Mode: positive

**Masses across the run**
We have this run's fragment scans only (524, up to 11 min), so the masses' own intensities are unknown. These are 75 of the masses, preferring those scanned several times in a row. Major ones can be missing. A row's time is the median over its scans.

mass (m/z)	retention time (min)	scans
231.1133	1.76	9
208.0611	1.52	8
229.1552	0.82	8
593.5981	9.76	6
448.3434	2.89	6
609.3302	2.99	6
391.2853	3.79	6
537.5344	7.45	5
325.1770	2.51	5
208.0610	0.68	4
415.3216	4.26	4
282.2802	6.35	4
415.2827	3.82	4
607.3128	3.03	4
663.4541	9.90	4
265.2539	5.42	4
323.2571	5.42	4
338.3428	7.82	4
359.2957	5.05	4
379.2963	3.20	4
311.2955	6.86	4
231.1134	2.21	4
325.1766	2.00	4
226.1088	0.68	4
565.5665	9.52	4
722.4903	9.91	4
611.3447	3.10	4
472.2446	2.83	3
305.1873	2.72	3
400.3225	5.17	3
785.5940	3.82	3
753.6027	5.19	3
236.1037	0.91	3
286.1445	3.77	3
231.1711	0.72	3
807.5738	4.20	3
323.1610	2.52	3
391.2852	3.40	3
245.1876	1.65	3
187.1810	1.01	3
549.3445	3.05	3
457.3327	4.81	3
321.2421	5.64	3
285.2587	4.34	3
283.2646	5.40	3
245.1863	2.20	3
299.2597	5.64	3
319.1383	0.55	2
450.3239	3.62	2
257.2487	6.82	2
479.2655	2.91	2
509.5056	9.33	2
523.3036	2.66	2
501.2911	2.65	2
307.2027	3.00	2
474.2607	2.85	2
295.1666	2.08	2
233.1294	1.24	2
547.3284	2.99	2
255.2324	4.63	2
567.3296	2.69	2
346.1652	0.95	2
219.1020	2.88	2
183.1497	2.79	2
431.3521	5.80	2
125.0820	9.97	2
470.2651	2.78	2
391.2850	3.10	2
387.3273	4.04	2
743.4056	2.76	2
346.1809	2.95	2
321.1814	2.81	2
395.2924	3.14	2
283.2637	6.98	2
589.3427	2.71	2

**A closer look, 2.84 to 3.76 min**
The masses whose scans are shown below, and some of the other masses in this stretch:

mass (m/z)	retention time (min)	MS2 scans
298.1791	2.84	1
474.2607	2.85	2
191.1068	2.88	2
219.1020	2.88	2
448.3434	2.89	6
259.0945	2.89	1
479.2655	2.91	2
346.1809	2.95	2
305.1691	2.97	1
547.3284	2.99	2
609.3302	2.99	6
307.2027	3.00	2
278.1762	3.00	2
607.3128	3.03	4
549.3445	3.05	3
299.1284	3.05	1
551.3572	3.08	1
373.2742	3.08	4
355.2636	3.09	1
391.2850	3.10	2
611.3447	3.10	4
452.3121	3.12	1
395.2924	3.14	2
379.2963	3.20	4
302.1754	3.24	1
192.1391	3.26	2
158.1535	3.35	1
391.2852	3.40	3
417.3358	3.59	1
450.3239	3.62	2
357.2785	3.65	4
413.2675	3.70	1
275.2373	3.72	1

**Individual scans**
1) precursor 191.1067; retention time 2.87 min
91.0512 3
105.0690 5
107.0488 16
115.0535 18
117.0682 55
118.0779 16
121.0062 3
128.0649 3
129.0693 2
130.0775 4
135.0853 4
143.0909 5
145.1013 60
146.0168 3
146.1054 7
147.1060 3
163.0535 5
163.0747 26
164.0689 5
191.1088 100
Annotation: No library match. No confident formula. Precursor loses C2H4 to 163.0747, CH2O2 to 145.1013. Fragments with one fitting formula: 145.1013 C11H13+, 115.0535 C9H7+.

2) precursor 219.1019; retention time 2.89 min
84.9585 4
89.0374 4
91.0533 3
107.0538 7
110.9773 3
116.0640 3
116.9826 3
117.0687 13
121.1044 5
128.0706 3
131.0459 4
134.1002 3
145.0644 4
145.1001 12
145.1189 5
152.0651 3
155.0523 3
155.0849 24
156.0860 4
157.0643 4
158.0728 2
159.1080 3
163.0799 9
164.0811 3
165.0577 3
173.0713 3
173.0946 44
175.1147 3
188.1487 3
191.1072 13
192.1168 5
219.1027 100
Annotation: Ion C13H15O3+, likely [M+H]+ of C13H14O3; structure open.

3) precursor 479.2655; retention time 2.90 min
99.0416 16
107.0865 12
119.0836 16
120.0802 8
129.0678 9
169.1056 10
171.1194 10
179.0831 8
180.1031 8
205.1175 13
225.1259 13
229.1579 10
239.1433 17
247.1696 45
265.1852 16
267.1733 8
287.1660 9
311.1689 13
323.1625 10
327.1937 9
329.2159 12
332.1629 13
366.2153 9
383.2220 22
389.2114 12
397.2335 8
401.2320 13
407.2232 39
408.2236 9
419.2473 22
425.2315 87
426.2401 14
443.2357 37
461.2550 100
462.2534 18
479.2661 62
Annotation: Tentative composition C26H39O8+.
Peak formulas, by exact mass:
- m/z 107.0865 C8H11+
- m/z 225.1259 C16H17O+
- m/z 229.1579 C16H21O+
- m/z 239.1433 C17H19O+
- m/z 247.1696 C16H23O2+
- m/z 267.1733 C19H23O+
- m/z 311.1689 C13H27O8+ (loss of C13H12)
- m/z 327.1937 C21H27O3+ (loss of C5H12O5)
- m/z 332.1629 C19H24O5+•
- m/z 383.2220 C24H31O4+
- m/z 389.2114 C26H29O3+
- m/z 401.2320 C24H33O5+ (loss of C2H6O3)
- m/z 407.2232 C26H31O4+
- m/z 425.2315 C26H33O5+ (loss of 3 H2O)
- m/z 426.2401 C26H34O5+•
- m/z 461.2550 C26H37O7+ (loss of H2O)
- m/z 479.2661 C26H39O8+ precursor

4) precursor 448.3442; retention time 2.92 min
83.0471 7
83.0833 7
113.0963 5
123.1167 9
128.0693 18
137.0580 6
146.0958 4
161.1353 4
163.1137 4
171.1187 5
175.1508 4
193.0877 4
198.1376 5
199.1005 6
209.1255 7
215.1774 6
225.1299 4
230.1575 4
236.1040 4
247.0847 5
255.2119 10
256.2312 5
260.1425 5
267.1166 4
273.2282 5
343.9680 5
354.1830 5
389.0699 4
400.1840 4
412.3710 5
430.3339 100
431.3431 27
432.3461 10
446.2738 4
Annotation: Ion formula C27H46NO4+; adduct and structure open. This scan alone may not settle the call.
Peak formulas, by exact mass:
- m/z 113.0963 C7H13O+
- m/z 123.1167 C9H15+
- m/z 146.0958 C10H12N+
- m/z 255.2119 C19H27+ (loss of C8H19NO4)
- m/z 430.3339 C27H44NO3+ (loss of H2O)

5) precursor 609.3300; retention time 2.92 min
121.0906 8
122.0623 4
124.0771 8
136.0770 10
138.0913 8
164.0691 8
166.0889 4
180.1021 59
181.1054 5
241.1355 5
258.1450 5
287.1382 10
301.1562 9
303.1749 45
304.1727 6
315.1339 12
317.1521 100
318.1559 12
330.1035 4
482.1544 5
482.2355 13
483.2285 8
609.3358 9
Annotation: Ion C33H45N4O7+, likely [M+H]+ of C33H44N4O7; structure open. Class: Tetrapyrroles and derivatives. This scan alone may not settle the call.
Peak formulas, by exact mass:
- m/z 138.0913 C8H12NO+
- m/z 180.1021 C10H14NO2+
- m/z 258.1450 C11H20N3O4+
- m/z 287.1382 C16H19N2O3+
- m/z 301.1562 C17H21N2O3+
- m/z 303.1749 C22H23O+
- m/z 315.1339 C17H19N2O4+
- m/z 317.1521 C22H21O2+
- m/z 483.2285 C30H31N2O4+
Chance of each structure for C33H44N4O7 [M+H]+:
- CCC1=C(C)C(Cc2[nH]c(Cc3[nH]c(CC4NC(=O)C(C)=C4CCO)c(C)c3CCC(=O)O)c(CCC(=O)O)c2C)NC1=O 25%
- CC=C1C(=O)NC(Cc2[nH]c(Cc3[nH]c(=CC4NC(=O)C(C)C4CC)c(=CO)c3CCC(=O)O)c(CCC(=O)O)c2C)C1C 3%
- CCC1C(=O)NC(Cc2[nH]c(Cc3[nH]c(C=C4NC(=O)C(C)C4CC)c(C)c3CCC(=O)O)c(CCC(=O)O)c2C)C1=CO 3%
- none of these 69%

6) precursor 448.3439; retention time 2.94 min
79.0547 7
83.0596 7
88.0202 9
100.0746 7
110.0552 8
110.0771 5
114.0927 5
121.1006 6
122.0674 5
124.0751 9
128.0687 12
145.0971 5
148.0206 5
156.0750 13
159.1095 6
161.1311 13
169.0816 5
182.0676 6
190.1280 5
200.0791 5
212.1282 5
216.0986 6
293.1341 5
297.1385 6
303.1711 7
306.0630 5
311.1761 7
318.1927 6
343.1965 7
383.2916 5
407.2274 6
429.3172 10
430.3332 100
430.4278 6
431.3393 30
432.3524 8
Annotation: Tentative composition C27H46NO4+.
Peak formulas, by exact mass:
- m/z 79.0547 C6H7+
- m/z 100.0746 C5H10NO+
- m/z 121.1006 C9H13+
- m/z 124.0751 C7H10NO+
- m/z 212.1282 C11H18NO3+
- m/z 383.2916 C26H39O2+
- m/z 430.3332 C27H44NO3+ (loss of H2O)

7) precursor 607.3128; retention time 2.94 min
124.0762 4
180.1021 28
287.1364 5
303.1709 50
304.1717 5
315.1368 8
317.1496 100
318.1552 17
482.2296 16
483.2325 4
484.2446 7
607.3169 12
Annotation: Tentative composition C33H43N4O7+. This scan alone may not settle the call.
Peak formulas, by exact mass:
- m/z 124.0762 C7H10NO+
- m/z 180.1021 C10H14NO2+
- m/z 303.1709 C17H23N2O3+
- m/z 315.1368 C22H19O2+
- m/z 317.1496 C17H21N2O4+
- m/z 607.3169 C33H43N4O7+ precursor

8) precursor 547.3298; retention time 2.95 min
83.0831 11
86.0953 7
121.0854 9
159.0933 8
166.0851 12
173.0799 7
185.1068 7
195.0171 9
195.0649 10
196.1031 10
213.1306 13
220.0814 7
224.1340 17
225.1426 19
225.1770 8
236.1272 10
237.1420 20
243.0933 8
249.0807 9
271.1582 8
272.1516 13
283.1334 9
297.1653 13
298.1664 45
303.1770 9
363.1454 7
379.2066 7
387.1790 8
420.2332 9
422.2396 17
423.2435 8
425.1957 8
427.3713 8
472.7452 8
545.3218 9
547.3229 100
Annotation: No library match. No confident formula. Fragments with one fitting formula: 121.0854 C5H13O3+, 86.0953 C5H12N+. Possible markers: 86.0953 (leucine or isoleucine immonium).

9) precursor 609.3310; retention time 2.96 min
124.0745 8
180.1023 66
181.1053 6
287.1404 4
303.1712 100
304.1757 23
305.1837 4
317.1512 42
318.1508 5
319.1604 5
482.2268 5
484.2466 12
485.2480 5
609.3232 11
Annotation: Ion C33H45N4O7+, likely [M+H]+ of C33H44N4O7; structure open. Class: Tetrapyrroles and derivatives.
Peak formulas, by exact mass:
- m/z 180.1023 C10H14NO2+
- m/z 287.1404 C16H19N2O3+
- m/z 303.1712 C17H23N2O3+
- m/z 319.1604 C12H23N4O6+
- m/z 482.2268 C26H32N3O6+ (loss of C7H13NO)
- m/z 609.3232 C33H45N4O7+ precursor

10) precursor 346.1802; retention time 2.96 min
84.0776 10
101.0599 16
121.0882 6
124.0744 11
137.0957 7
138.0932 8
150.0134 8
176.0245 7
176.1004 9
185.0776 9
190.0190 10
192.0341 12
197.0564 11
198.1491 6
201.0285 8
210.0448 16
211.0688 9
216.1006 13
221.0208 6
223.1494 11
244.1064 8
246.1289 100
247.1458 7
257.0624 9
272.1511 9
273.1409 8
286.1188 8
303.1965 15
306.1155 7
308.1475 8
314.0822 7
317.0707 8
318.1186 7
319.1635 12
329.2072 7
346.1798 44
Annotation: Tentative composition C23H24NO2+.
Peak formulas, by exact mass:
- m/z 101.0599 C5H9O2+
- m/z 137.0957 C9H13O+
- m/z 216.1006 C13H14NO2+ (loss of C10H10)
- m/z 223.1494 C17H19+ (loss of C6H5NO2)
- m/z 246.1289 C18H16N+ (loss of C5H8O2)
- m/z 346.1798 C23H24NO2+ precursor

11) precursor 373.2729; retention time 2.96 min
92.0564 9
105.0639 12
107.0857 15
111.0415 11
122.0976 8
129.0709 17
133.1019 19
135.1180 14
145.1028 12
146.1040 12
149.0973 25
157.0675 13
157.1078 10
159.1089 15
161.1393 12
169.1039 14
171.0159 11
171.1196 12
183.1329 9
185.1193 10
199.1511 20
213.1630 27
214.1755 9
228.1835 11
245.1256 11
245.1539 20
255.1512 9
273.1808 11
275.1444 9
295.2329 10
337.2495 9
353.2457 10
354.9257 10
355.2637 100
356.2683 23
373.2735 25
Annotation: Ion formula C24H37O3+; adduct and structure open.

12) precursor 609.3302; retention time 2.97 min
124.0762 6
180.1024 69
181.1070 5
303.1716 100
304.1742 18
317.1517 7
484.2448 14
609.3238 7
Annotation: Ion C33H45N4O7+, likely [M+H]+ of C33H44N4O7; structure open.
Peak formulas, by exact mass:
- m/z 124.0762 C7H10NO+
- m/z 180.1024 C10H14NO2+
- m/z 303.1716 C17H23N2O3+

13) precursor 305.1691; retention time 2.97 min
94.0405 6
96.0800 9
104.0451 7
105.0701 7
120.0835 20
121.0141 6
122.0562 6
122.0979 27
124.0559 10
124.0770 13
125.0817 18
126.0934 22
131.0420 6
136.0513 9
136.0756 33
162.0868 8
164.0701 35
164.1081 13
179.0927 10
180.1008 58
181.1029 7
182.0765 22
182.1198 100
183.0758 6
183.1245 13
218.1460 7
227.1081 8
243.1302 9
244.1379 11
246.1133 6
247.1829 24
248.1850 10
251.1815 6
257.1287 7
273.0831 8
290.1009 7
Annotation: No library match. No confident formula. Fragments with one fitting formula: 105.0701 C8H9+, 96.0800 C6H10N+.

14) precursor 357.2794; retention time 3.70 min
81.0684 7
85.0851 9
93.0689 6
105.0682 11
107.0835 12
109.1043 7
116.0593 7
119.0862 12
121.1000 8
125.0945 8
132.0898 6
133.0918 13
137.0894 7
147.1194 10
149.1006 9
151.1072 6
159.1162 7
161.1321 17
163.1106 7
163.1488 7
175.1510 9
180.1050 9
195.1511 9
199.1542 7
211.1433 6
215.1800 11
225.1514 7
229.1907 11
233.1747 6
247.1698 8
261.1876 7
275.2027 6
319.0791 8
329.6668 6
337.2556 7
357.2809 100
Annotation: Ion formula C24H37O2+; adduct and structure open.

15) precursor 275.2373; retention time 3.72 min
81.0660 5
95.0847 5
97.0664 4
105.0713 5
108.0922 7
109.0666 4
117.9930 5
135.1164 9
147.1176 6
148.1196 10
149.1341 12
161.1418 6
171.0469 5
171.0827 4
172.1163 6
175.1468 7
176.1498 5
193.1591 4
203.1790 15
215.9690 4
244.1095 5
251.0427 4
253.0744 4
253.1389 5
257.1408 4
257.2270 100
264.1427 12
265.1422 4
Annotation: Ion C19H31O+, likely [M+H]+ of C19H30O; structure open.
Peak formulas, by exact mass:
- m/z 95.0847 C7H11+ (loss of C12H20O)
- m/z 135.1164 C10H15+ (loss of C9H16O)
- m/z 147.1176 C11H15+ (loss of C8H16O)
- m/z 175.1468 C13H19+ (loss of C6H12O)
- m/z 193.1591 C13H21O+ (loss of C6H10)
- m/z 203.1790 C15H23+ (loss of C4H8O)
- m/z 257.2270 C19H29+ (loss of H2O)
Chance of each structure for C19H30O [M+H]+:
- Androstenol, CC12C=CCC1C1CCC3CC(O)CCC3(C)C1CC2 47%
- CC12CCCC1C1CCC3C(=O)CCCC3(C)C1CC2 6%
- CC12CCCC1C1CC=C3CC(O)CCC3(C)C1CC2 4%
- none of these 43%

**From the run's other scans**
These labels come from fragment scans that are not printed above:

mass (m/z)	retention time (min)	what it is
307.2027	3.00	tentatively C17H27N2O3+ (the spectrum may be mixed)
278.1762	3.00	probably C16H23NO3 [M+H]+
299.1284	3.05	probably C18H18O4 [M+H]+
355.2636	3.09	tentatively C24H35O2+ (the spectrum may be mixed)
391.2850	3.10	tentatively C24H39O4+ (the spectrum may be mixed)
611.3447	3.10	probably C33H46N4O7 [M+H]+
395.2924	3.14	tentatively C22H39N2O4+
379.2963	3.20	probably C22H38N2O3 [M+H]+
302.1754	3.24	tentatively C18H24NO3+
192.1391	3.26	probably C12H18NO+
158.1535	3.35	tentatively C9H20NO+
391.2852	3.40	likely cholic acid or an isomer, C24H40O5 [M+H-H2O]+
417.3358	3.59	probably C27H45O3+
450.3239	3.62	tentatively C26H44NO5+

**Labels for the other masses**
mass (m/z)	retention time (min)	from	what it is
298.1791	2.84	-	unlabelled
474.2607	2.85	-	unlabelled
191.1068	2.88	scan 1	unlabelled
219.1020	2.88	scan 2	probably C13H14O3 [M+H]+
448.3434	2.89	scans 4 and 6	probably C27H46NO4+
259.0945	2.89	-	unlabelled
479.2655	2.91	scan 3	tentatively C26H39O8+
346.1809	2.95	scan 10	tentatively C23H24NO2+
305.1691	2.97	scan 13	unlabelled
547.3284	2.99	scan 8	unlabelled
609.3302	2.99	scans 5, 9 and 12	probably C33H44N4O7 [M+H]+
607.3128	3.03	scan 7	tentatively C33H43N4O7+
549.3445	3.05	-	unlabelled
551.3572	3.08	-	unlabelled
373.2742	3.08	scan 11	probably C24H37O3+
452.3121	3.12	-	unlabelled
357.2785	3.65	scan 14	probably C24H37O2+
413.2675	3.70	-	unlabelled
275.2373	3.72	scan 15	probably C19H30O [M+H]+